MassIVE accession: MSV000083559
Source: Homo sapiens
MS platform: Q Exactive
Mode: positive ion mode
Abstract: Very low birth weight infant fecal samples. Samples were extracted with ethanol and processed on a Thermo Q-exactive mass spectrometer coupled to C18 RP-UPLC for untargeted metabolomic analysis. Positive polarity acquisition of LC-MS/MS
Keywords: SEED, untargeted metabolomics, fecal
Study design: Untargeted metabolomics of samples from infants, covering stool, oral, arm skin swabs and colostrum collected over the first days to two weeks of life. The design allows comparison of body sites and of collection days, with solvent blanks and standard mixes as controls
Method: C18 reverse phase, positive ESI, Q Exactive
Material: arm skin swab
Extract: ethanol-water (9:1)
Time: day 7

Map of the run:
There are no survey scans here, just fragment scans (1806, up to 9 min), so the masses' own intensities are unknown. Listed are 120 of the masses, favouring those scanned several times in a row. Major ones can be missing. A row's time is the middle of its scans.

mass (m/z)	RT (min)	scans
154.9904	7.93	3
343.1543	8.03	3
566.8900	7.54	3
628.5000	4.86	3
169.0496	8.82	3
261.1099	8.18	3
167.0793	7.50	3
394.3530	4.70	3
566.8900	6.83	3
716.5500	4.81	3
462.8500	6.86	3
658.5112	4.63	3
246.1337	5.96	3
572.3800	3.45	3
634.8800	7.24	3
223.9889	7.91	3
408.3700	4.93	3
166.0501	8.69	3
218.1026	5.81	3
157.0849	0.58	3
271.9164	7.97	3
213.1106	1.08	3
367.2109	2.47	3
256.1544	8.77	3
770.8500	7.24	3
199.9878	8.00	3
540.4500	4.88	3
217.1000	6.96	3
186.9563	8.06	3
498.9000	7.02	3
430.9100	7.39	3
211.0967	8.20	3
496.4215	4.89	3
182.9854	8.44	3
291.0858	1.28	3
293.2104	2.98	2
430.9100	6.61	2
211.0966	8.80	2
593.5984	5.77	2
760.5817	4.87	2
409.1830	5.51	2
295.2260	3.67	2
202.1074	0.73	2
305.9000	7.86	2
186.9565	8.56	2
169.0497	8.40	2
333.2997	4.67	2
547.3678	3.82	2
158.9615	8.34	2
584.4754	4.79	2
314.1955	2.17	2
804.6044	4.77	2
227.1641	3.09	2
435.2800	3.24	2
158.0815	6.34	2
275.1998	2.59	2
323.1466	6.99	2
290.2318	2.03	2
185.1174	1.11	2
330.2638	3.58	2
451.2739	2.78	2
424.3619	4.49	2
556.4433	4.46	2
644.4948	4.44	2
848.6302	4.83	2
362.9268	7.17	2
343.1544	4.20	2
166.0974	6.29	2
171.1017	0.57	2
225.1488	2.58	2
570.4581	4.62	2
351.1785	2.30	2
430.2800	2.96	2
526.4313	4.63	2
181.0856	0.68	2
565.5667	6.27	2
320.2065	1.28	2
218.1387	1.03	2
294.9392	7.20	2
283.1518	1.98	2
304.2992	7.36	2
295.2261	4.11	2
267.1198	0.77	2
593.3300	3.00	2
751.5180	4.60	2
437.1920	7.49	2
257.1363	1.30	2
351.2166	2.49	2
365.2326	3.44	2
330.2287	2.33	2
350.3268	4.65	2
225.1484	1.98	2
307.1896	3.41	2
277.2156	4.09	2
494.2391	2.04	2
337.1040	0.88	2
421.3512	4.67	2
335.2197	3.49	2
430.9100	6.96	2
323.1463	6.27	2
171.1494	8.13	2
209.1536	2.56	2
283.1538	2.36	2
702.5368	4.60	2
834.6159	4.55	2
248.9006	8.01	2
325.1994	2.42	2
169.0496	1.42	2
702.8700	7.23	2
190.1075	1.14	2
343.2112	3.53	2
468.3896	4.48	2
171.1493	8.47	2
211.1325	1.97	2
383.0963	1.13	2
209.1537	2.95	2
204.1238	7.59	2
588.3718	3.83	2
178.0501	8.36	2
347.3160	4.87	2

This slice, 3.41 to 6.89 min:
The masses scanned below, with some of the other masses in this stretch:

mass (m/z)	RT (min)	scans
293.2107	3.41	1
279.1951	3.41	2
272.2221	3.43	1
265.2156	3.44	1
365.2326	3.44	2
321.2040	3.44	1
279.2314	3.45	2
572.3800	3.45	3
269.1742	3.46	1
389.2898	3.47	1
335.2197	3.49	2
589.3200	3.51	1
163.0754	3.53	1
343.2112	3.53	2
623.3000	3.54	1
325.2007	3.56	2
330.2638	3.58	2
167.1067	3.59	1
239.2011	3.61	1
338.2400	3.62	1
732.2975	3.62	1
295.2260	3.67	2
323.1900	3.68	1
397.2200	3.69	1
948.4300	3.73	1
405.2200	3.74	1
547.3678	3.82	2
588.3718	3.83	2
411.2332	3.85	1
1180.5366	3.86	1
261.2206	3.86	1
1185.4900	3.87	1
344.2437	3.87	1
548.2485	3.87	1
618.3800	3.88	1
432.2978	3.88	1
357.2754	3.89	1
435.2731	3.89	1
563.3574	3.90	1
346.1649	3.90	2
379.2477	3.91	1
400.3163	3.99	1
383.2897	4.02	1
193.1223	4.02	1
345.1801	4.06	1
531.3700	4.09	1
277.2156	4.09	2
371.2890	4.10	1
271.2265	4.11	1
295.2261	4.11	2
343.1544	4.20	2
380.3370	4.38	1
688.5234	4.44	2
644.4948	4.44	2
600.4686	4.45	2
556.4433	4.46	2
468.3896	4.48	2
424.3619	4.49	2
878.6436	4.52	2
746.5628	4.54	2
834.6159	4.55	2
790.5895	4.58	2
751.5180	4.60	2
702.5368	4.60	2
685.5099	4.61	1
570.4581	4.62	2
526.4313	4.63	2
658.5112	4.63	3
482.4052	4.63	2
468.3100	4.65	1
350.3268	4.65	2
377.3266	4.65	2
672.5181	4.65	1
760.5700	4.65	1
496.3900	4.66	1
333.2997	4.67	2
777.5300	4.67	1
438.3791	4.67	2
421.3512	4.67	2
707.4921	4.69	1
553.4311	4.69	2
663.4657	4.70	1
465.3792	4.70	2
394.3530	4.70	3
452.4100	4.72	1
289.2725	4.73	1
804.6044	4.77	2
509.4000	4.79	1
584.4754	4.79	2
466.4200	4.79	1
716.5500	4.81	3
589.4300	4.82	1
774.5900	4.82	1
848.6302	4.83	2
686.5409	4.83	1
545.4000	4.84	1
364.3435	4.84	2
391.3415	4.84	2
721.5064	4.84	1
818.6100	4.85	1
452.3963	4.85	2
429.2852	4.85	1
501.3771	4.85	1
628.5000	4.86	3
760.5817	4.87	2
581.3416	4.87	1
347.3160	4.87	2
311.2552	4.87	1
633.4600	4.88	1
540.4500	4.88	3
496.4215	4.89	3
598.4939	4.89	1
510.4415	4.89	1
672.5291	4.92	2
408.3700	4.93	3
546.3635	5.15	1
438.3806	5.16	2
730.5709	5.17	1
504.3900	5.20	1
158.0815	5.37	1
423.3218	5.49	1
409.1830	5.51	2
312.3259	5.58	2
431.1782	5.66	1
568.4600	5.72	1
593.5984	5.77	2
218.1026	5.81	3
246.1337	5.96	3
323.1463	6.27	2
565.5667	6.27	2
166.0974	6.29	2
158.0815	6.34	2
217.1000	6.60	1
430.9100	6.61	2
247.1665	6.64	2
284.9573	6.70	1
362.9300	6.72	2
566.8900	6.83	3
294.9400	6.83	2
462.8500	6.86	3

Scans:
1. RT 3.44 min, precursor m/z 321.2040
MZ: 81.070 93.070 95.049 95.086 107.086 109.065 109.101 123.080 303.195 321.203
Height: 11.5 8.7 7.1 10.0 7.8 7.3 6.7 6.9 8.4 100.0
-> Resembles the [M+H-H2O]+ spectrum of FA 18:3;O2 (m/z 293.2111); the precursor differs by +CO. Ion formula C19H29O4+. The formula is firmer than the structure.
Peaks:
m/z 321.203 C19H29O4+ (precursor)
m/z 303.195 C19H27O3+ loss of H2O
m/z 109.101 C8H13+
m/z 109.065 C7H9O+
m/z 107.086 C8H11+
m/z 95.086 C7H11+
m/z 95.049 C6H7O+
m/z 93.070 C7H9+
m/z 81.070 C6H9+

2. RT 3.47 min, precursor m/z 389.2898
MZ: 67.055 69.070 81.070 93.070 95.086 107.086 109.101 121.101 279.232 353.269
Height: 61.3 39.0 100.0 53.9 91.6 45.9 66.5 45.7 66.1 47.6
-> C21H41O6+; most likely C21H40O6 as [M+H]+. No structure assigned. Class: Fatty Acyls.
Peaks:
m/z 353.269 C21H37O4+ loss of 2 H2O
m/z 279.232 C18H31O2+
m/z 121.101 C9H13+
m/z 109.101 C8H13+
m/z 107.086 C8H11+
m/z 95.086 C7H11+
m/z 93.070 C7H9+
m/z 81.070 C6H9+
m/z 69.070 C5H9+
m/z 67.055 C5H7+

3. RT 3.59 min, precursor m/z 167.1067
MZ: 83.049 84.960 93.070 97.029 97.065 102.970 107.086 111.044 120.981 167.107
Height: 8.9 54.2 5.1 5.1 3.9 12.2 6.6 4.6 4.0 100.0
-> C10H15O2+; most likely C10H14O2 as [M+H]+. No structure assigned.

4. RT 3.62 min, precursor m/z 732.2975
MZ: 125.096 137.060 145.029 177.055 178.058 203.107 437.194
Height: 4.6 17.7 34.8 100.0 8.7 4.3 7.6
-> Tentatively COc1cc(C=CC(=O)OCC(Cc2ccc(O)c(OC)c2)C(COC(=O)C=Cc2ccc(O)c(OC)c2)Cc2ccc(O)c(OC)c2)ccc1O (C40H42O12, [M+NH4]+). Class: Dibenzylbutane lignans.
Ranked candidates for C40H42O12 [M+NH4]+:
COc1cc(C=CC(=O)OCC(Cc2ccc(O)c(OC)c2)C(COC(=O)C=Cc2ccc(O)c(OC)c2)Cc2ccc(O)c(OC)c2)ccc1O (0.62)
COc1ccc(C=CC(=O)OCC(Cc2ccc(O)c(OC)c2)C(COC(=O)C=Cc2ccc(O)c(OC)c2)Cc2ccc(O)c(OC)c2)cc1O (0.07)
none of these (0.31)
Peaks:
m/z 437.194 C26H29O6+
m/z 203.107 C13H15O2+
m/z 177.055 C10H9O3+
m/z 145.029 C9H5O2+
m/z 137.060 C8H9O2+
m/z 125.096 C8H13O+

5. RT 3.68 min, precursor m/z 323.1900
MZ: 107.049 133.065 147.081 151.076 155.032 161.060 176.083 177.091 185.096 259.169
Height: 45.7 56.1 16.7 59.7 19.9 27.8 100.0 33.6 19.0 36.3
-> Unassigned.

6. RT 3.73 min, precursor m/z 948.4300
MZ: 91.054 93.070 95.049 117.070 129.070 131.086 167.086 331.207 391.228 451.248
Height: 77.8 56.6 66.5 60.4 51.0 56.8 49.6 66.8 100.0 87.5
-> By mass alone: 131.086 C10H11+, 129.070 C10H9+, 117.070 C9H9+, 93.070 C7H9+, 91.054 C7H7+. Commonly read as 91.054 (benzyl or tropylium), though other structures fit.

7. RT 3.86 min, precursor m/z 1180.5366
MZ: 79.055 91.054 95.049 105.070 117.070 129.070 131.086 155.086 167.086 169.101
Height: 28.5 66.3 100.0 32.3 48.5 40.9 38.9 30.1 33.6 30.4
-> By mass alone: 169.101 C13H13+, 155.086 C12H11+, 131.086 C10H11+, 129.070 C10H9+, 117.070 C9H9+, 105.070 C8H9+, 91.054 C7H7+, 79.055 C6H7+. Commonly read as 91.054 (benzyl or tropylium), though other structures fit.

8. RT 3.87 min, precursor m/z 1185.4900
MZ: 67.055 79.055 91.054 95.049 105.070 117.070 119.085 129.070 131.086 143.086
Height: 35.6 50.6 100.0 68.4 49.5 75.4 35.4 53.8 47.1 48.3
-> By mass alone: 143.086 C11H11+, 131.086 C10H11+, 129.070 C10H9+, 119.085 C9H11+, 117.070 C9H9+, 105.070 C8H9+, 91.054 C7H7+, 79.055 C6H7+, 67.055 C5H7+. Commonly read as 91.054 (benzyl or tropylium), though other structures fit.

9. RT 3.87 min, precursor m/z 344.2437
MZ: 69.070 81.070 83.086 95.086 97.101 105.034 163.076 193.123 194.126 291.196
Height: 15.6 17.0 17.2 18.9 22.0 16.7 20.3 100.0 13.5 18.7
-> Ion formula probably C18H34NO5+.
Peaks:
m/z 291.196 C18H27O3+ loss of 2 H2O + NH3
m/z 163.076 C10H11O2+
m/z 105.034 C7H5O+
m/z 97.101 C7H13+
m/z 95.086 C7H11+
m/z 83.086 C6H11+
m/z 81.070 C6H9+
m/z 69.070 C5H9+

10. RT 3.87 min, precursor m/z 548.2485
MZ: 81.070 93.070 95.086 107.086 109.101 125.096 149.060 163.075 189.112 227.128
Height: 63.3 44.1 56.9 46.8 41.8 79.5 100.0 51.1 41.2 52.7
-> By mass alone: 109.101 C8H13+, 107.086 C8H11+, 95.086 C7H11+, 93.070 C7H9+, 81.070 C6H9+. Candidate ion formulas, none certain: C28H38NO10+ 0.22.

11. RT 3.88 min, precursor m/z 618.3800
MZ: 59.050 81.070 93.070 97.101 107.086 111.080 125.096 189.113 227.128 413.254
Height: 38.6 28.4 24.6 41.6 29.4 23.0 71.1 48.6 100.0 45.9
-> Ion formula probably C31H56NO11+.
Peaks:
m/z 413.254 C22H37O7+
m/z 227.128 C12H19O4+
m/z 189.113 C9H17O4+
m/z 125.096 C8H13O+
m/z 111.080 C7H11O+
m/z 107.086 C8H11+
m/z 97.101 C7H13+
m/z 93.070 C7H9+
m/z 81.070 C6H9+
m/z 59.050 C3H7O+

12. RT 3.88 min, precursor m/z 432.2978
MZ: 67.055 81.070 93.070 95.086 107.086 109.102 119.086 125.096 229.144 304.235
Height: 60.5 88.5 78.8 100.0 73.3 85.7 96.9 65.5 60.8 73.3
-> Ion formula probably C22H42NO7+. This scan alone may not settle the call.
Peaks:
m/z 229.144 C12H21O4+
m/z 125.096 C8H13O+
m/z 119.086 C9H11+
m/z 109.102 C8H13+
m/z 107.086 C8H11+
m/z 95.086 C7H11+
m/z 93.070 C7H9+
m/z 81.070 C6H9+
m/z 67.055 C5H7+

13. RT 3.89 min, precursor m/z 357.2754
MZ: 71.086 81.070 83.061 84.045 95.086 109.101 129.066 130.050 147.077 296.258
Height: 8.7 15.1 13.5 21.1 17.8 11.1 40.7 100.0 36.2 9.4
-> [M+H]+ of C19H36N2O4; a weak lead is Gln-C14:0, CCCCCCCCCCCCCC(=O)NC(CCC(N)=O)C(=O)O or something close to it. Class: Carboxylic acids and derivatives.
Peaks:
m/z 296.258 C18H34NO2+ loss of CH3NO2
m/z 147.077 C5H11N2O3+
m/z 130.050 C5H8NO3+
m/z 129.066 C5H9N2O2+
m/z 109.101 C8H13+
m/z 95.086 C7H11+
m/z 84.045 C4H6NO+
m/z 83.061 C4H7N2+
m/z 81.070 C6H9+
m/z 71.086 C5H11+

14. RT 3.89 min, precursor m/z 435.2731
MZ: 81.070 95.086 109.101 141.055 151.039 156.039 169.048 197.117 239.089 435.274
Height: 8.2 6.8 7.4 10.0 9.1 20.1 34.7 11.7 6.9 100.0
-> Ion formula probably C23H40NaO6+. This ion alone may not settle the call.
Peaks:
m/z 435.274 C23H40NaO6+ (precursor)
m/z 239.089 C10H16NaO5+ loss of C13H24O
m/z 197.117 C11H17O3+
m/z 169.048 C6H10NaO4+
m/z 151.039 C8H7O3+
m/z 141.055 C7H9O3+
m/z 109.101 C8H13+
m/z 95.086 C7H11+
m/z 81.070 C6H9+

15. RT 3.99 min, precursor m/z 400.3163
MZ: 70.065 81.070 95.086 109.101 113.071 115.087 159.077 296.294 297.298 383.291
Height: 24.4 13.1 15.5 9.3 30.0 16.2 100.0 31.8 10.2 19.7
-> C21H42N3O4+; most likely C21H41N3O4 as [M+H]+. No structure assigned. Class: Carboxylic acids and derivatives.
Peaks:
m/z 383.291 C21H39N2O4+ loss of NH3
m/z 296.294 C19H38NO+ loss of C2H4N2O3
m/z 159.077 C6H11N2O3+
m/z 115.087 C5H11N2O+
m/z 113.071 C5H9N2O+
m/z 109.101 C8H13+
m/z 95.086 C7H11+
m/z 81.070 C6H9+
m/z 70.065 C4H8N+

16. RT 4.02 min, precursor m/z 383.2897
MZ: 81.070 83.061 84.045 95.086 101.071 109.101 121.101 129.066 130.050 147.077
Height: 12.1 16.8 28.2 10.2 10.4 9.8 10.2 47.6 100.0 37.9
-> Comes out with scan 15, and the two masses fit one molecule, C21H41N3O4, as [M+H]+ there and [M+H-NH3]+ here. So this ion is probably C21H39N2O4+.
Peaks:
m/z 147.077 C5H11N2O3+
m/z 130.050 C5H8NO3+
m/z 129.066 C5H9N2O2+
m/z 121.101 C9H13+
m/z 109.101 C8H13+
m/z 101.071 C4H9N2O+
m/z 95.086 C7H11+
m/z 84.045 C4H6NO+
m/z 83.061 C4H7N2+
m/z 81.070 C6H9+

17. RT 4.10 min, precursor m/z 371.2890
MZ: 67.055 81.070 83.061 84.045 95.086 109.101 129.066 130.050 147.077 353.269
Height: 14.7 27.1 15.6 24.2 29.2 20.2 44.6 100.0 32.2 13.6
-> C20H39N2O4+; most likely C20H38N2O4 as [M+H]+. No structure assigned. Class: Carboxylic acids and derivatives.
Peaks:
m/z 147.077 C5H11N2O3+
m/z 130.050 C5H8NO3+
m/z 129.066 C5H9N2O2+
m/z 109.101 C8H13+
m/z 95.086 C7H11+
m/z 84.045 C4H6NO+
m/z 83.061 C4H7N2+
m/z 81.070 C6H9+
m/z 67.055 C5H7+

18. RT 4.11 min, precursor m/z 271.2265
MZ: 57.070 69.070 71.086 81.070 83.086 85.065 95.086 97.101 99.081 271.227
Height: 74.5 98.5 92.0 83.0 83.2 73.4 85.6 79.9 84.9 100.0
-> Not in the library, but it fragments like FA 14:1 offset by +44.0262 = +C2H4O. Likely C16H30O3, observed as [M+H]+. The link is tentative.
Peaks:
m/z 271.227 C16H31O3+ (precursor)
m/z 99.081 C6H11O+ loss of C10H20O2
m/z 97.101 C7H13+ loss of C9H18O3
m/z 95.086 C7H11+ loss of C9H20O3
m/z 85.065 C5H9O+ loss of C11H22O2
m/z 83.086 C6H11+ loss of C10H20O3
m/z 81.070 C6H9+ loss of C10H22O3
m/z 71.086 C5H11+
m/z 69.070 C5H9+
m/z 57.070 C4H9+

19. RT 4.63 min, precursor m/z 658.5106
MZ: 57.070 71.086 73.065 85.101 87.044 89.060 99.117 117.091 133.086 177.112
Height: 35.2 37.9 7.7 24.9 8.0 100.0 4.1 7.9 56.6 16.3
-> [M+NH4]+ of C33H68O11; a weak lead is C13-Alcohol-10-ethoxylate, CCCCCCCCCCCCCOCCOCCOCCOCCOCCOCCOCCOCCOCCOCCO or something close to it. Class: Organooxygen compounds.
Ranked candidates for C33H68O11 [M+NH4]+:
C13-Alcohol-10-ethoxylate, CCCCCCCCCCCCCOCCOCCOCCOCCOCCOCCOCCOCCOCCOCCO (0.38)
CC(C)CCCCCCCCCCOCCOCCOCCOCCOCCOCCOCCOCCOCCOCCO (0.04)
none of these (0.58)
Peaks:
m/z 177.112 C8H17O4+
m/z 133.086 C6H13O3+
m/z 117.091 C6H13O2+
m/z 99.117 C7H15+
m/z 89.060 C4H9O2+
m/z 87.044 C4H7O2+
m/z 85.101 C6H13+
m/z 73.065 C4H9O+
m/z 71.086 C5H11+
m/z 57.070 C4H9+

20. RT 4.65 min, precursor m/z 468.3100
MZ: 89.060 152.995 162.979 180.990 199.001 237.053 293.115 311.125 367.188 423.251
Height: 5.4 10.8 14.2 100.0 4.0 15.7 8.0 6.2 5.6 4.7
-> C22H47NO7P+; most likely C22H43O7P as [M+NH4]+. No structure assigned.
Peaks:
m/z 423.251 C20H40O7P+ loss of C2H7N
m/z 367.188 C16H32O7P+ loss of C6H15N
m/z 311.125 C12H24O7P+ loss of C10H23N
m/z 237.053 C8H14O6P+
m/z 199.001 C4H8O7P+
m/z 180.990 C4H6O6P+
m/z 162.979 C4H4O5P+
m/z 152.995 C3H6O5P+
m/z 89.060 C4H9O2+

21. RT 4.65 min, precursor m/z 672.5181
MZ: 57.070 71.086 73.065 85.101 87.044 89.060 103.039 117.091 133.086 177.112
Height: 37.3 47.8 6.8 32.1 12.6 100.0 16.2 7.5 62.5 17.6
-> By mass alone: 103.039 C4H7O3+, 89.060 C4H9O2+, 87.044 C4H7O2+, 85.101 C6H13+, 71.086 C5H11+, 57.070 C4H9+. Commonly read as 89.060 (polyethylene glycol unit), though other structures fit.

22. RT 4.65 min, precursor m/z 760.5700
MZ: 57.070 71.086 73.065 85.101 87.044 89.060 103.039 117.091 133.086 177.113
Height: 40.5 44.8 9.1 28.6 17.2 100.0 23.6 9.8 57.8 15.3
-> C38H82NO13+; most likely C38H78O13 as [M+NH4]+. No structure assigned.
Peaks:
m/z 177.113 C8H17O4+
m/z 133.086 C6H13O3+
m/z 117.091 C6H13O2+
m/z 103.039 C4H7O3+
m/z 89.060 C4H9O2+
m/z 87.044 C4H7O2+
m/z 85.101 C6H13+
m/z 73.065 C4H9O+
m/z 71.086 C5H11+
m/z 57.070 C4H9+

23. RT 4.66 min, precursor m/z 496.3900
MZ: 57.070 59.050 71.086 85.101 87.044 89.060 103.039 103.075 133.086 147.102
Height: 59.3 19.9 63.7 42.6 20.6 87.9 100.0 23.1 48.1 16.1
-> By mass alone: 103.039 C4H7O3+, 89.060 C4H9O2+, 87.044 C4H7O2+, 85.101 C6H13+, 71.086 C5H11+, 59.050 C3H7O+, 57.070 C4H9+. Commonly read as 89.060 (polyethylene glycol unit), though other structures fit.

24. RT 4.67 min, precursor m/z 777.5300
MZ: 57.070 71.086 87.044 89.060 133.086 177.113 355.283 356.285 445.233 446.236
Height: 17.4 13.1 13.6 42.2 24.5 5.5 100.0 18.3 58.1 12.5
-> Ion formula probably C39H78NaO13+. This ion alone may not settle the call.
Peaks:
m/z 177.113 C8H17O4+
m/z 133.086 C6H13O3+
m/z 89.060 C4H9O2+
m/z 87.044 C4H7O2+
m/z 71.086 C5H11+
m/z 57.070 C4H9+

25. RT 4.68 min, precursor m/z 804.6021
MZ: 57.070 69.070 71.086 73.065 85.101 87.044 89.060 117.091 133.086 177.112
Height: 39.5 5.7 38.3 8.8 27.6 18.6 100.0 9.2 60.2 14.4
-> [M+NH4]+ of C40H82O14; a weak lead is CCCCCCCCCCCCCCOCCOCCOCCOCCOCCOCCOCCOCCOCCOCCOCCOCCOCCO or something close to it. Class: Organooxygen compounds.
Peaks:
m/z 177.112 C8H17O4+
m/z 133.086 C6H13O3+
m/z 117.091 C6H13O2+
m/z 89.060 C4H9O2+
m/z 87.044 C4H7O2+
m/z 85.101 C6H13+
m/z 73.065 C4H9O+
m/z 71.086 C5H11+
m/z 69.070 C5H9+
m/z 57.070 C4H9+

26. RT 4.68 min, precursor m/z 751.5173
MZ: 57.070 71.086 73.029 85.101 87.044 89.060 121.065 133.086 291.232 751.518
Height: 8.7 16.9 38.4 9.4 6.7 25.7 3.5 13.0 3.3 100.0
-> C37H76NaO13+; most likely C37H76O13 as [M+Na]+. No structure assigned. This ion alone may not settle the call.
Peaks:
m/z 751.518 C37H76NaO13+ (precursor)
m/z 133.086 C6H13O3+
m/z 121.065 C8H9O+
m/z 89.060 C4H9O2+
m/z 87.044 C4H7O2+
m/z 85.101 C6H13+
m/z 73.029 C3H5O2+
m/z 71.086 C5H11+
m/z 57.070 C4H9+

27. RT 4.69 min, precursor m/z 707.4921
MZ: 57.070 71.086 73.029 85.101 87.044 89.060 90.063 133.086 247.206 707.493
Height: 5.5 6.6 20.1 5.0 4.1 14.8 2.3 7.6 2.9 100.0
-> By mass alone: 89.060 C4H9O2+, 87.044 C4H7O2+, 85.101 C6H13+, 73.029 C3H5O2+, 71.086 C5H11+, 57.070 C4H9+. Commonly read as 89.060 (polyethylene glycol unit), though other structures fit. Candidate ion formulas, none certain: C37H71O12+ 0.31.

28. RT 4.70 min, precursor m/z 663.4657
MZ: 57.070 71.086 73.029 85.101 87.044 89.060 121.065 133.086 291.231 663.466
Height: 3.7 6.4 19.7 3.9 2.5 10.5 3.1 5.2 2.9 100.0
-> Comes out with scan 19, and the two masses fit one molecule, C33H68O11, as [M+NH4]+ there and [M+Na]+ here. [M+Na]+ of C33H68O11; a weak lead is C13-Alcohol-10-ethoxylate, CCCCCCCCCCCCCOCCOCCOCCOCCOCCOCCOCCOCCOCCOCCO or something close to it. Class: Organooxygen compounds. This ion alone may not settle the call.
Peaks:
m/z 663.466 C33H68NaO11+ (precursor)
m/z 133.086 C6H13O3+
m/z 121.065 C8H9O+
m/z 89.060 C4H9O2+
m/z 87.044 C4H7O2+
m/z 85.101 C6H13+
m/z 73.029 C3H5O2+
m/z 71.086 C5H11+
m/z 57.070 C4H9+

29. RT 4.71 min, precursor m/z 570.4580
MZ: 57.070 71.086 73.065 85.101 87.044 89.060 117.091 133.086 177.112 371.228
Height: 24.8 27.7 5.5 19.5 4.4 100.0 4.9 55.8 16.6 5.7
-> [M+NH4]+ of C29H60O9; a weak lead is CCCCCCCCCCCCCOCCOCCOCCOCCOCCOCCOCCOCCO or something close to it. Class: Organooxygen compounds.
Peaks:
m/z 371.228 C16H35O9+ loss of C13H29N
m/z 177.112 C8H17O4+
m/z 133.086 C6H13O3+
m/z 117.091 C6H13O2+
m/z 89.060 C4H9O2+
m/z 87.044 C4H7O2+
m/z 85.101 C6H13+
m/z 73.065 C4H9O+
m/z 71.086 C5H11+
m/z 57.070 C4H9+

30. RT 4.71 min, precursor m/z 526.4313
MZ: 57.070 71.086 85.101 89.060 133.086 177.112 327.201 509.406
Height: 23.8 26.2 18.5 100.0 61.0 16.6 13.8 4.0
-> [M+NH4]+ of C27H56O8; a weak lead is CCCCCCCCCCCCCOCCOCCOCCOCCOCCOCCOCCO or something close to it. Class: Organooxygen compounds.
Peaks:
m/z 509.406 C27H57O8+ loss of NH3
m/z 327.201 C14H31O8+ loss of C13H29N
m/z 85.101 C6H13+
m/z 71.086 C5H11+
m/z 57.070 C4H9+

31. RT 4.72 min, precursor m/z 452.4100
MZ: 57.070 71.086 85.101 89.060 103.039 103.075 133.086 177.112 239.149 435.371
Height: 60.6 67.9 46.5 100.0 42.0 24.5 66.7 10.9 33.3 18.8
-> By mass alone: 103.039 C4H7O3+, 89.060 C4H9O2+, 85.101 C6H13+, 71.086 C5H11+, 57.070 C4H9+. Commonly read as 89.060 (polyethylene glycol unit), though other structures fit.

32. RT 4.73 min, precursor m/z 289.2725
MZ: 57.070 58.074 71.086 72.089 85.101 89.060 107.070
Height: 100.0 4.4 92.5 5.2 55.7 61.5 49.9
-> Ion formula probably C17H37O3+. This ion alone may not settle the call.
Peaks:
m/z 107.070 C4H11O3+ loss of C13H26
m/z 85.101 C6H13+
m/z 71.086 C5H11+
m/z 57.070 C4H9+

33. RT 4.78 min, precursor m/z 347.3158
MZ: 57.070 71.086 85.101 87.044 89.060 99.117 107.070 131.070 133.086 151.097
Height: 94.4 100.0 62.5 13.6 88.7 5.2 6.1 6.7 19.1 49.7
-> [M+H]+ of C20H42O4; probably 2-[2-(2-tetradecoxyethoxy)ethoxy]ethanol, CCCCCCCCCCCCCCOCCOCCOCCO or a near isomer. Class: Organooxygen compounds.
Peaks:
m/z 151.097 C6H15O4+ loss of C14H28
m/z 131.070 C6H11O3+
m/z 107.070 C4H11O3+
m/z 99.117 C7H15+
m/z 87.044 C4H7O2+
m/z 85.101 C6H13+
m/z 71.086 C5H11+
m/z 57.070 C4H9+

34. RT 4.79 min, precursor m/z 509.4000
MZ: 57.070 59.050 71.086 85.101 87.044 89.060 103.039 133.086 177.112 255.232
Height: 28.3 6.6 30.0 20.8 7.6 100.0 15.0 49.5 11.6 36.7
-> By mass alone: 103.039 C4H7O3+, 89.060 C4H9O2+, 87.044 C4H7O2+, 85.101 C6H13+, 71.086 C5H11+, 59.050 C3H7O+, 57.070 C4H9+. Commonly read as 89.060 (polyethylene glycol unit), though other structures fit.

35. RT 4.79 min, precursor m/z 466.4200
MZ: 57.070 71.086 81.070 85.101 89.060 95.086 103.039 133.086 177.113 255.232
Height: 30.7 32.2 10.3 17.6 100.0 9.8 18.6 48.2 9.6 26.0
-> By mass alone: 103.039 C4H7O3+, 95.086 C7H11+, 89.060 C4H9O2+, 85.101 C6H13+, 81.070 C6H9+, 71.086 C5H11+, 57.070 C4H9+. Commonly read as 89.060 (polyethylene glycol unit), though other structures fit.

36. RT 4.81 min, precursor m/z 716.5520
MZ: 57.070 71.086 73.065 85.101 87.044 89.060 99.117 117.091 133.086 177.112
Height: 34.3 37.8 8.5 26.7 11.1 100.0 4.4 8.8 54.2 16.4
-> [M+NH4]+ of C36H74O12; a weak lead is CCCCCCCCCCCCCCOCCOCCOCCOCCOCCOCCOCCOCCOCCOCCOCCO or something close to it. Class: Organooxygen compounds.
Peaks:
m/z 177.112 C8H17O4+
m/z 133.086 C6H13O3+
m/z 117.091 C6H13O2+
m/z 99.117 C7H15+
m/z 89.060 C4H9O2+
m/z 87.044 C4H7O2+
m/z 85.101 C6H13+
m/z 73.065 C4H9O+
m/z 71.086 C5H11+
m/z 57.070 C4H9+

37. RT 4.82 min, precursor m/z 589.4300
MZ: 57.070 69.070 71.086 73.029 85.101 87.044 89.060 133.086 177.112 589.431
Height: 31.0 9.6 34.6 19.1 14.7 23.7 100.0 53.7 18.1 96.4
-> By mass alone: 89.060 C4H9O2+, 87.044 C4H7O2+, 85.101 C6H13+, 73.029 C3H5O2+, 71.086 C5H11+, 69.070 C5H9+, 57.070 C4H9+. Commonly read as 89.060 (polyethylene glycol unit), though other structures fit. Candidate ion formulas, none certain: C32H61O9+ 0.42.

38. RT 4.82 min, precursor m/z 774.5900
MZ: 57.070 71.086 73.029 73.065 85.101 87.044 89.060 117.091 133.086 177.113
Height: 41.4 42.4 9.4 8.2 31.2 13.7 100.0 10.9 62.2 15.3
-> C39H84NO13+; most likely C39H80O13 as [M+NH4]+. No structure assigned.
Ranked candidates for C39H80O13 [M+NH4]+:
CCCCCCCCCCCCCCCOCCOCCOCCOCCOCCOCCOCCOCCOCCOCCOCCOCCO (0.08)
CCCCCCCCCCCCCOCC(C)OCC(C)OCCOCCOCCOCCOCCOCCOCCOCCOCCOCCO (in silico) (0.03)
CCCCCCCCCCCCOCC(C)OCC(C)OCC(C)OCCOCCOCCOCCOCCOCCOCCOCCOCCO (in silico) (0.03)
none of these (0.86)
Peaks:
m/z 177.113 C8H17O4+
m/z 133.086 C6H13O3+
m/z 117.091 C6H13O2+
m/z 89.060 C4H9O2+
m/z 87.044 C4H7O2+
m/z 85.101 C6H13+
m/z 73.065 C4H9O+
m/z 73.029 C3H5O2+
m/z 71.086 C5H11+
m/z 57.070 C4H9+

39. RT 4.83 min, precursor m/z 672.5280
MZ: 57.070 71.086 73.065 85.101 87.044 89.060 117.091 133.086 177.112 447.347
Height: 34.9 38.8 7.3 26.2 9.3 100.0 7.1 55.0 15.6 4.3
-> [M+NH4]+ of C34H70O11; a weak lead is CCCCCCCCCCCCCCOCCOCCOCCOCCOCCOCCOCCOCCOCCOCCO or something close to it. Class: Organooxygen compounds.
Peaks:
m/z 177.112 C8H17O4+
m/z 133.086 C6H13O3+
m/z 117.091 C6H13O2+
m/z 89.060 C4H9O2+
m/z 87.044 C4H7O2+
m/z 85.101 C6H13+
m/z 73.065 C4H9O+
m/z 71.086 C5H11+
m/z 57.070 C4H9+

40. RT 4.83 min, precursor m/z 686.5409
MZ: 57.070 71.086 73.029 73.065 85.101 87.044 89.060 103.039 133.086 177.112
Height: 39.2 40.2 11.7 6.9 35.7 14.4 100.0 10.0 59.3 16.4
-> [M+NH4]+ of C35H72O11; a weak lead is CCCCCCCCCCCCCCCOCCOCCOCCOCCOCCOCCOCCOCCOCCOCCO or something close to it. Class: Organooxygen compounds.
Ranked candidates for C35H72O11 [M+NH4]+:
CCCCCCCCCCCCCCCOCCOCCOCCOCCOCCOCCOCCOCCOCCOCCO (0.40)
none of these (0.60)
Peaks:
m/z 177.112 C8H17O4+
m/z 133.086 C6H13O3+
m/z 103.039 C4H7O3+
m/z 89.060 C4H9O2+
m/z 87.044 C4H7O2+
m/z 85.101 C6H13+
m/z 73.065 C4H9O+
m/z 73.029 C3H5O2+
m/z 71.086 C5H11+
m/z 57.070 C4H9+

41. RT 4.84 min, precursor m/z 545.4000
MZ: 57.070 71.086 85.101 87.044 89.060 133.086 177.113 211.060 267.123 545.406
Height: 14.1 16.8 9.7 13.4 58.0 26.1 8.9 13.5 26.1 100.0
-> Ion formula probably C28H58NaO8+. This ion alone may not settle the call.
Peaks:
m/z 545.406 C28H58NaO8+ (precursor)
m/z 87.044 C4H7O2+
m/z 85.101 C6H13+
m/z 71.086 C5H11+
m/z 57.070 C4H9+

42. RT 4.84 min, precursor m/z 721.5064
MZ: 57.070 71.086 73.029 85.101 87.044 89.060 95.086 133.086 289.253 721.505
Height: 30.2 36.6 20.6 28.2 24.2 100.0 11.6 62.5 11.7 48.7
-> Appears at about the same time as scan 36, and together they fit one molecule, C36H74O12, as [M+NH4]+ there and [M+Na]+ here. So this ion is probably C36H74NaO12+.
Peaks:
m/z 721.505 C36H74NaO12+ (precursor)
m/z 289.253 C20H33O+
m/z 133.086 C6H13O3+
m/z 95.086 C7H11+
m/z 89.060 C4H9O2+
m/z 87.044 C4H7O2+
m/z 85.101 C6H13+
m/z 73.029 C3H5O2+
m/z 71.086 C5H11+
m/z 57.070 C4H9+

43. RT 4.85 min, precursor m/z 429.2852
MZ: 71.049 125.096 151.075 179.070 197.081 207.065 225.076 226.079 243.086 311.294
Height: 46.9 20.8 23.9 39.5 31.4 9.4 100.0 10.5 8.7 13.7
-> C23H41O7+; most likely C23H40O7 as [M+H]+. No structure assigned.
Peaks:
m/z 311.294 C20H39O2+ loss of C3H2O5
m/z 243.086 C11H15O6+ loss of C12H26O
m/z 225.076 C11H13O5+
m/z 207.065 C11H11O4+
m/z 197.081 C10H13O4+
m/z 179.070 C10H11O3+
m/z 151.075 C9H11O2+
m/z 125.096 C8H13O+
m/z 71.049 C4H7O+

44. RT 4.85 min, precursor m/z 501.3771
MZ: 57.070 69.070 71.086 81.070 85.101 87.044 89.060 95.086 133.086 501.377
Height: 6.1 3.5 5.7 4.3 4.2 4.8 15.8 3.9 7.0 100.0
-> [M+Na]+ of C26H54O7; a weak lead is 3,6,9,12,15,18-Hexaoxadotriacontan-1-ol, CCCCCCCCCCCCCCOCCOCCOCCOCCOCCOCCO or something close to it. Class: Organooxygen compounds. This ion alone may not settle the call.
Peaks:
m/z 501.377 C26H54NaO7+ (precursor)
m/z 95.086 C7H11+
m/z 87.044 C4H7O2+
m/z 85.101 C6H13+
m/z 81.070 C6H9+
m/z 71.086 C5H11+
m/z 69.070 C5H9+
m/z 57.070 C4H9+

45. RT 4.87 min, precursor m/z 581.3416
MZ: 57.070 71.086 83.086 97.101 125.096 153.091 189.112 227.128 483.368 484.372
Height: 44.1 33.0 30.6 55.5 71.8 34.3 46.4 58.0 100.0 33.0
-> Likely the lipid PA 25:1;O2 (C28H53O10P, [M+H]+).
Peaks:
m/z 483.368 C28H51O6+ loss of H3PO4
m/z 227.128 C12H19O4+
m/z 189.112 C9H17O4+
m/z 153.091 C9H13O2+
m/z 125.096 C8H13O+
m/z 97.101 C7H13+
m/z 83.086 C6H11+
m/z 71.086 C5H11+
m/z 57.070 C4H9+

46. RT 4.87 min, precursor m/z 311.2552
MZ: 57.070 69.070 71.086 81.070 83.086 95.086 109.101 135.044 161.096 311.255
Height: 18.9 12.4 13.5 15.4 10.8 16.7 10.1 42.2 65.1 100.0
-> By mass alone: 109.101 C8H13+, 95.086 C7H11+, 83.086 C6H11+, 81.070 C6H9+, 71.086 C5H11+, 69.070 C5H9+, 57.070 C4H9+. Candidate ion formulas, none certain: C17H36NaO3+ 0.12.

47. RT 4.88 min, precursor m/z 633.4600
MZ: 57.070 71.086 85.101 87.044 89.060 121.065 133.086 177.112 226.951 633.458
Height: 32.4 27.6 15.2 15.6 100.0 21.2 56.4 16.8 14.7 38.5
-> By mass alone: 89.060 C4H9O2+, 87.044 C4H7O2+, 85.101 C6H13+, 71.086 C5H11+, 57.070 C4H9+. Commonly read as 89.060 (polyethylene glycol unit), though other structures fit. Candidate ion formulas, none certain: C34H65O10+ 0.13.

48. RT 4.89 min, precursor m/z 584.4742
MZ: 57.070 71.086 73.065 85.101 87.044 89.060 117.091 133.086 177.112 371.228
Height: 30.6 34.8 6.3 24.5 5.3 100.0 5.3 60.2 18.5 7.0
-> [M+NH4]+ of C30H62O9; a weak lead is CCCCCCCCCCCCCCOCCOCCOCCOCCOCCOCCOCCOCCO or something close to it. Class: Organooxygen compounds.
Peaks:
m/z 371.228 C16H35O9+
m/z 177.112 C8H17O4+
m/z 133.086 C6H13O3+
m/z 117.091 C6H13O2+
m/z 89.060 C4H9O2+
m/z 87.044 C4H7O2+
m/z 85.101 C6H13+
m/z 73.065 C4H9O+
m/z 71.086 C5H11+
m/z 57.070 C4H9+

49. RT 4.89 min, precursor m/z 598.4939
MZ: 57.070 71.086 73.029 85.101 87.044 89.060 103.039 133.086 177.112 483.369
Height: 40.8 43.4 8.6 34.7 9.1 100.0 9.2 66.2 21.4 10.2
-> [M+NH4]+ of C31H64O9; a weak lead is CCCCCCCCCCCCCCCOCCOCCOCCOCCOCCOCCOCCOCCO or something close to it. Class: Organooxygen compounds.
Peaks:
m/z 103.039 C4H7O3+
m/z 87.044 C4H7O2+
m/z 85.101 C6H13+
m/z 73.029 C3H5O2+
m/z 71.086 C5H11+
m/z 57.070 C4H9+

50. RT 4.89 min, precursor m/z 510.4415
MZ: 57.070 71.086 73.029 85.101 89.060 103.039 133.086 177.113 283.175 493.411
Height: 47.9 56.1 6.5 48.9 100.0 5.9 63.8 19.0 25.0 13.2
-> By mass alone: 103.039 C4H7O3+, 89.060 C4H9O2+, 85.101 C6H13+, 73.029 C3H5O2+, 71.086 C5H11+, 57.070 C4H9+. Commonly read as 89.060 (polyethylene glycol unit), though other structures fit.

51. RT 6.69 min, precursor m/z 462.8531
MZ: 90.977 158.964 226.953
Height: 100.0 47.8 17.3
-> Reads as salt cluster ion (C4H8O10Cl2Na6K+).

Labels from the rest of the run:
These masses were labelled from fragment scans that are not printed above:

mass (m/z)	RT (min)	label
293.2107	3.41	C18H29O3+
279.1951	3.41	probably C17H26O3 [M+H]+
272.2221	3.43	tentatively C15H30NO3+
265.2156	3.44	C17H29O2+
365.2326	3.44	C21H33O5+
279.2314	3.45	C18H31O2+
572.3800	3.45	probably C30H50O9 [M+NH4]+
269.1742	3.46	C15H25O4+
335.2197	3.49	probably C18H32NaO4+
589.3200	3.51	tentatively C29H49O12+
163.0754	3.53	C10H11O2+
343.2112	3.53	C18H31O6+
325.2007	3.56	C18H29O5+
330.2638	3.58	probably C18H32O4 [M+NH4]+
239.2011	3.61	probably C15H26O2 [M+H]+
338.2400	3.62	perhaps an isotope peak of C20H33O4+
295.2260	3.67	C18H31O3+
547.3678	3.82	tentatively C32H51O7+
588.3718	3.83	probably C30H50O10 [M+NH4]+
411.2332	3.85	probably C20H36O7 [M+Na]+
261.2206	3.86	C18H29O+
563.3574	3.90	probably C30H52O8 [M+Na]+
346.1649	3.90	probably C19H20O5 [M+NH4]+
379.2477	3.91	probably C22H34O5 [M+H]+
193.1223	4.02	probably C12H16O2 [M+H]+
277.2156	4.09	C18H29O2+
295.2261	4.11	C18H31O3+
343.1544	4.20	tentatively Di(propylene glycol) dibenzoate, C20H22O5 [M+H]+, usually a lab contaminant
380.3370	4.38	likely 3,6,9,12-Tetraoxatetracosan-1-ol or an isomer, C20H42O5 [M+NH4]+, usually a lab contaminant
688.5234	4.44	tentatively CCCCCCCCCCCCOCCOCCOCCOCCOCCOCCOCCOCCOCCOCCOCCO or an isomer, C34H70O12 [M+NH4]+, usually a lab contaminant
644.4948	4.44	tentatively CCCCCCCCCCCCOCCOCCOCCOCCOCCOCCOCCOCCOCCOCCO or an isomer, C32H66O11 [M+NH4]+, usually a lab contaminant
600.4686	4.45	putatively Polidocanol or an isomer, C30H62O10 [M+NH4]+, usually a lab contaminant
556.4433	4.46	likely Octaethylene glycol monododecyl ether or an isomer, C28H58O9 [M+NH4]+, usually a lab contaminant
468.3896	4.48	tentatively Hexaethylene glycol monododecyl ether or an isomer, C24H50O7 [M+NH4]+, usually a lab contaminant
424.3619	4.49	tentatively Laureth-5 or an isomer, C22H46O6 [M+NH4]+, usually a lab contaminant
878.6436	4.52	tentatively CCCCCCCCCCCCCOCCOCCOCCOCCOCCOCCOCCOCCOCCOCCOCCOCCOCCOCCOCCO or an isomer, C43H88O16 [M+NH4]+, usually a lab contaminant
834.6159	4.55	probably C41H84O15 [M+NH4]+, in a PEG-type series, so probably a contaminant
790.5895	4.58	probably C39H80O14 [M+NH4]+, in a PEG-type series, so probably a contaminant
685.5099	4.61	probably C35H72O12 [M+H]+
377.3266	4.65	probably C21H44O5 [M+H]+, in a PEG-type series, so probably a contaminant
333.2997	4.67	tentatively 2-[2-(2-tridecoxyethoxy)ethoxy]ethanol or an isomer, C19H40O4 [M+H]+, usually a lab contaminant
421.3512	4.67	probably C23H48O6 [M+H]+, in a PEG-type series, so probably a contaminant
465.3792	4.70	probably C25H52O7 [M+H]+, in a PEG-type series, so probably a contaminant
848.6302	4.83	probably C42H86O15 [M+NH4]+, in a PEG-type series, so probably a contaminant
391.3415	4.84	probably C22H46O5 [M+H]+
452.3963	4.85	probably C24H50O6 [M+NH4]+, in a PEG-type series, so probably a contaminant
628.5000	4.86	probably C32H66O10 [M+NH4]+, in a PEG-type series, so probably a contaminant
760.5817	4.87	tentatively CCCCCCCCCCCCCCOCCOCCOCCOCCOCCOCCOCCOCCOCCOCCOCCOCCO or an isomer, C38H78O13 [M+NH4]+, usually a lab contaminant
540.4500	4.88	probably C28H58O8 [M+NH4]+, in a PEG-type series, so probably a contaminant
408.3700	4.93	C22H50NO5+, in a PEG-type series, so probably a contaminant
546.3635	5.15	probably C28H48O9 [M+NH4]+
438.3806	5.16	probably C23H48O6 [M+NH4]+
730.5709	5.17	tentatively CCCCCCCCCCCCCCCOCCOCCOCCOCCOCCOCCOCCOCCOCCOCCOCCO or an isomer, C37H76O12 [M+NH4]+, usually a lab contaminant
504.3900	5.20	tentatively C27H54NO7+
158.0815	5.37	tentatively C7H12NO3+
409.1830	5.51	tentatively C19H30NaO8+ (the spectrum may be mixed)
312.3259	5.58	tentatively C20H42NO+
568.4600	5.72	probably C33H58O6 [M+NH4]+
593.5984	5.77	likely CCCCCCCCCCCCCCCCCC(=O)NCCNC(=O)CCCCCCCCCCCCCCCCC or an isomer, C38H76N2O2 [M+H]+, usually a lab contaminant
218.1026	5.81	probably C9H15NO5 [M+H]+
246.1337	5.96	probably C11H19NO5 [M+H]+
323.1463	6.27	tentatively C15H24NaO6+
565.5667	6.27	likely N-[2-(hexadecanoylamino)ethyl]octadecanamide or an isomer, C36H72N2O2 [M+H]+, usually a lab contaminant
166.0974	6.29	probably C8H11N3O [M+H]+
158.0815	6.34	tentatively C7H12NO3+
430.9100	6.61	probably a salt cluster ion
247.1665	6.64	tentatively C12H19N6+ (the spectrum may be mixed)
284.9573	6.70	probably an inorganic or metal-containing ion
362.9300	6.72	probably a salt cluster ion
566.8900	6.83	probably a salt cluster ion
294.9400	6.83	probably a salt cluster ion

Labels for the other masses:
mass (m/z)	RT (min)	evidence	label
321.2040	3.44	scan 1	C19H29O4+
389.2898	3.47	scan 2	probably C21H40O6 [M+H]+
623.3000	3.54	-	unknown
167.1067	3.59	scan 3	probably C10H14O2 [M+H]+
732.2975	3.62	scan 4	tentatively COc1cc(C=CC(=O)OCC(Cc2ccc(O)c(OC)c2)C(COC(=O)C=Cc2ccc(O)c(OC)c2)Cc2ccc(O)c(OC)c2)ccc1O, C40H42O12 [M+NH4]+
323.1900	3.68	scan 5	unknown
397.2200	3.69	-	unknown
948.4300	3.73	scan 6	unknown
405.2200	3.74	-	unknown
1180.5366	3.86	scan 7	unknown
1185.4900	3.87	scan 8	unknown
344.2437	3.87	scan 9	tentatively C18H34NO5+
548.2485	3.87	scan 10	unknown
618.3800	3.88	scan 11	tentatively C31H56NO11+
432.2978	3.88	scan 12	tentatively C22H42NO7+
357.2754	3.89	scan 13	tentatively Gln-C14:0 or an isomer, C19H36N2O4 [M+H]+
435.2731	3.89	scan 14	tentatively C23H40NaO6+
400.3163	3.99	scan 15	probably C21H41N3O4 [M+H]+
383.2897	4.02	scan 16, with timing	probably [M+H-NH3]+ of the molecule that gives 400.3163 (C21H41N3O4)
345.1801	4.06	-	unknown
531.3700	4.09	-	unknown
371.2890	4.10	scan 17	probably C20H38N2O4 [M+H]+
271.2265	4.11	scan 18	probably C16H30O3 [M+H]+
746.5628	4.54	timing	probably [M+NH4]+ of the molecule that gives 751.5180 (C37H76O13)
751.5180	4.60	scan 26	probably C37H76O13 [M+Na]+
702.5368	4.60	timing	probably [M+NH4]+ of the molecule that gives 685.5099 (C35H72O12)
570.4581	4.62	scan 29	tentatively CCCCCCCCCCCCCOCCOCCOCCOCCOCCOCCOCCOCCO or an isomer, C29H60O9 [M+NH4]+, usually a lab contaminant
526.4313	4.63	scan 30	tentatively CCCCCCCCCCCCCOCCOCCOCCOCCOCCOCCOCCO or an isomer, C27H56O8 [M+NH4]+, usually a lab contaminant
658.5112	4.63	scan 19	tentatively C13-Alcohol-10-ethoxylate or an isomer, C33H68O11 [M+NH4]+, usually a lab contaminant
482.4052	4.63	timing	probably [M+NH4]+ of the molecule that gives 465.3792 (C25H52O7), in a PEG-type series, so probably a contaminant
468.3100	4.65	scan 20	probably C22H43O7P [M+NH4]+
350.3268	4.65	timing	probably [M+NH4]+ of the molecule that gives 333.2997 (tentatively 2-[2-(2-tridecoxyethoxy)ethoxy]ethanol or an isomer), usually a lab contaminant
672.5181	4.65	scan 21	unknown
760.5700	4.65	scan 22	probably C38H78O13 [M+NH4]+
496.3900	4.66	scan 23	unknown
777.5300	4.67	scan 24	tentatively C39H78NaO13+
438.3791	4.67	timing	probably [M+NH4]+ of the molecule that gives 421.3512 (C23H48O6), in a PEG-type series, so probably a contaminant
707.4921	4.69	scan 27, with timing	probably [M+Na]+ of the molecule that gives 685.5099 (C35H72O12)
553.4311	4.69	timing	probably [M+H]+ of the molecule that gives 570.4581 (tentatively CCCCCCCCCCCCCOCCOCCOCCOCCOCCOCCOCCOCCO or an isomer), usually a lab contaminant
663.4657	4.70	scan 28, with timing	probably [M+Na]+ of the molecule that gives 658.5112 (tentatively C13-Alcohol-10-ethoxylate or an isomer), usually a lab contaminant
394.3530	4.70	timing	probably [M+NH4]+ of the molecule that gives 377.3266 (C21H44O5), in a PEG-type series, so probably a contaminant
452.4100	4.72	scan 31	unknown
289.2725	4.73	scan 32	tentatively C17H37O3+, in a PEG-type series, so probably a contaminant
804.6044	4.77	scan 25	tentatively CCCCCCCCCCCCCCOCCOCCOCCOCCOCCOCCOCCOCCOCCOCCOCCOCCOCCO or an isomer, C40H82O14 [M+NH4]+, usually a lab contaminant
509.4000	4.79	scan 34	unknown
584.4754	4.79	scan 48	tentatively CCCCCCCCCCCCCCOCCOCCOCCOCCOCCOCCOCCOCCO or an isomer, C30H62O9 [M+NH4]+, usually a lab contaminant
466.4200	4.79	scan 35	unknown
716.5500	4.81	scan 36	tentatively CCCCCCCCCCCCCCOCCOCCOCCOCCOCCOCCOCCOCCOCCOCCOCCO or an isomer, C36H74O12 [M+NH4]+, usually a lab contaminant
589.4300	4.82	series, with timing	probably [M+Na]+ of the molecule that gives 584.4754 (tentatively CCCCCCCCCCCCCCOCCOCCOCCOCCOCCOCCOCCOCCO or an isomer), usually a lab contaminant
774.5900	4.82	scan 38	probably C39H80O13 [M+NH4]+
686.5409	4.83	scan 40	tentatively CCCCCCCCCCCCCCCOCCOCCOCCOCCOCCOCCOCCOCCOCCOCCO or an isomer, C35H72O11 [M+NH4]+, usually a lab contaminant
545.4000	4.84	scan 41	tentatively C28H58NaO8+, in a PEG-type series, so probably a contaminant
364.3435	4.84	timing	probably [M+NH4]+ of the molecule that gives 347.3160 (likely 2-[2-(2-tetradecoxyethoxy)ethoxy]ethanol or an isomer), usually a lab contaminant
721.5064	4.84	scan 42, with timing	probably [M+Na]+ of the molecule that gives 716.5500 (C36H74O12), usually a lab contaminant
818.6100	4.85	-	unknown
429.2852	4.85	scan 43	probably C23H40O7 [M+H]+
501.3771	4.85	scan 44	tentatively 3,6,9,12,15,18-Hexaoxadotriacontan-1-ol or an isomer, C26H54O7 [M+Na]+, usually a lab contaminant
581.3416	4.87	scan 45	likely PA 25:1;O2, C28H53O10P [M+H]+
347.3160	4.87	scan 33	likely 2-[2-(2-tetradecoxyethoxy)ethoxy]ethanol or an isomer, C20H42O4 [M+H]+, usually a lab contaminant
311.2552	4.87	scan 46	unknown
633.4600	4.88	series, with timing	probably [M+Na]+ of the molecule that gives 628.5000 (C32H66O10), in a PEG-type series, so probably a contaminant
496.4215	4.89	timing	probably [M+NH4]+ of the molecule that gives 501.3771 (tentatively 3,6,9,12,15,18-Hexaoxadotriacontan-1-ol or an isomer), usually a lab contaminant
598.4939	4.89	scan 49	tentatively CCCCCCCCCCCCCCCOCCOCCOCCOCCOCCOCCOCCOCCO or an isomer, C31H64O9 [M+NH4]+, usually a lab contaminant
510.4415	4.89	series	likely an ethoxylated polymer, one of a series with steps of C2H4O
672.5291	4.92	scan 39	tentatively CCCCCCCCCCCCCCOCCOCCOCCOCCOCCOCCOCCOCCOCCOCCO or an isomer, C34H70O11 [M+NH4]+, usually a lab contaminant
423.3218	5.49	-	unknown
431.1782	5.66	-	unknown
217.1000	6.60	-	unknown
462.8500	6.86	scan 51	probably a salt cluster ion

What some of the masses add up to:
- At 3.99 min, 2 masses probably come from one molecule, C21H41N3O4: 400.3163 [M+H]+ and 383.2897 [M+H-NH3]+.
- At 4.60 min, 2 masses probably come from one molecule, C37H76O13: 751.5180 [M+Na]+ and 746.5628 [M+NH4]+.
- At 4.61 min, 3 masses probably come from one molecule, C35H72O12: 685.5099 [M+H]+, 707.4921 [M+Na]+ and 702.5368 [M+NH4]+.
- At 4.62 min, 2 masses probably come from one molecule, tentatively CCCCCCCCCCCCCOCCOCCOCCOCCOCCOCCOCCOCCO or an isomer (C29H60O9), usually a lab contaminant: 570.4581 [M+NH4]+ and 553.4311 [M+H]+.
- At 4.63 min, 2 masses probably come from one molecule, tentatively C13-Alcohol-10-ethoxylate or an isomer (C33H68O11), usually a lab contaminant: 658.5112 [M+NH4]+ and 663.4657 [M+Na]+.
- At 4.65 min, 2 masses probably come from one molecule, C21H44O5, in a PEG-type series, so probably a contaminant: 377.3266 [M+H]+ and 394.3530 [M+NH4]+.
- At 4.67 min, 2 masses probably come from one molecule, tentatively 2-[2-(2-tridecoxyethoxy)ethoxy]ethanol or an isomer (C19H40O4), usually a lab contaminant: 333.2997 [M+H]+ and 350.3268 [M+NH4]+.
- At 4.67 min, 2 masses probably come from one molecule, C23H48O6, in a PEG-type series, so probably a contaminant: 421.3512 [M+H]+ and 438.3791 [M+NH4]+.
- At 4.70 min, 2 masses probably come from one molecule, C25H52O7, in a PEG-type series, so probably a contaminant: 465.3792 [M+H]+ and 482.4052 [M+NH4]+.
- At 4.79 min, 2 masses probably come from one molecule, tentatively CCCCCCCCCCCCCCOCCOCCOCCOCCOCCOCCOCCOCCO or an isomer (C30H62O9), usually a lab contaminant: 584.4754 [M+NH4]+ and 589.4300 [M+Na]+.
- At 4.81 min, 2 masses probably come from one molecule, tentatively CCCCCCCCCCCCCCOCCOCCOCCOCCOCCOCCOCCOCCOCCOCCOCCO or an isomer (C36H74O12), usually a lab contaminant: 716.5500 [M+NH4]+ and 721.5064 [M+Na]+.
- At 4.85 min, 2 masses probably come from one molecule, tentatively 3,6,9,12,15,18-Hexaoxadotriacontan-1-ol or an isomer (C26H54O7), usually a lab contaminant: 501.3771 [M+Na]+ and 496.4215 [M+NH4]+.
- At 4.86 min, 2 masses probably come from one molecule, C32H66O10, in a PEG-type series, so probably a contaminant: 628.5000 [M+NH4]+ and 633.4600 [M+Na]+.
- At 4.87 min, 2 masses probably come from one molecule, likely 2-[2-(2-tetradecoxyethoxy)ethoxy]ethanol or an isomer (C20H42O4), usually a lab contaminant: 347.3160 [M+H]+ and 364.3435 [M+NH4]+.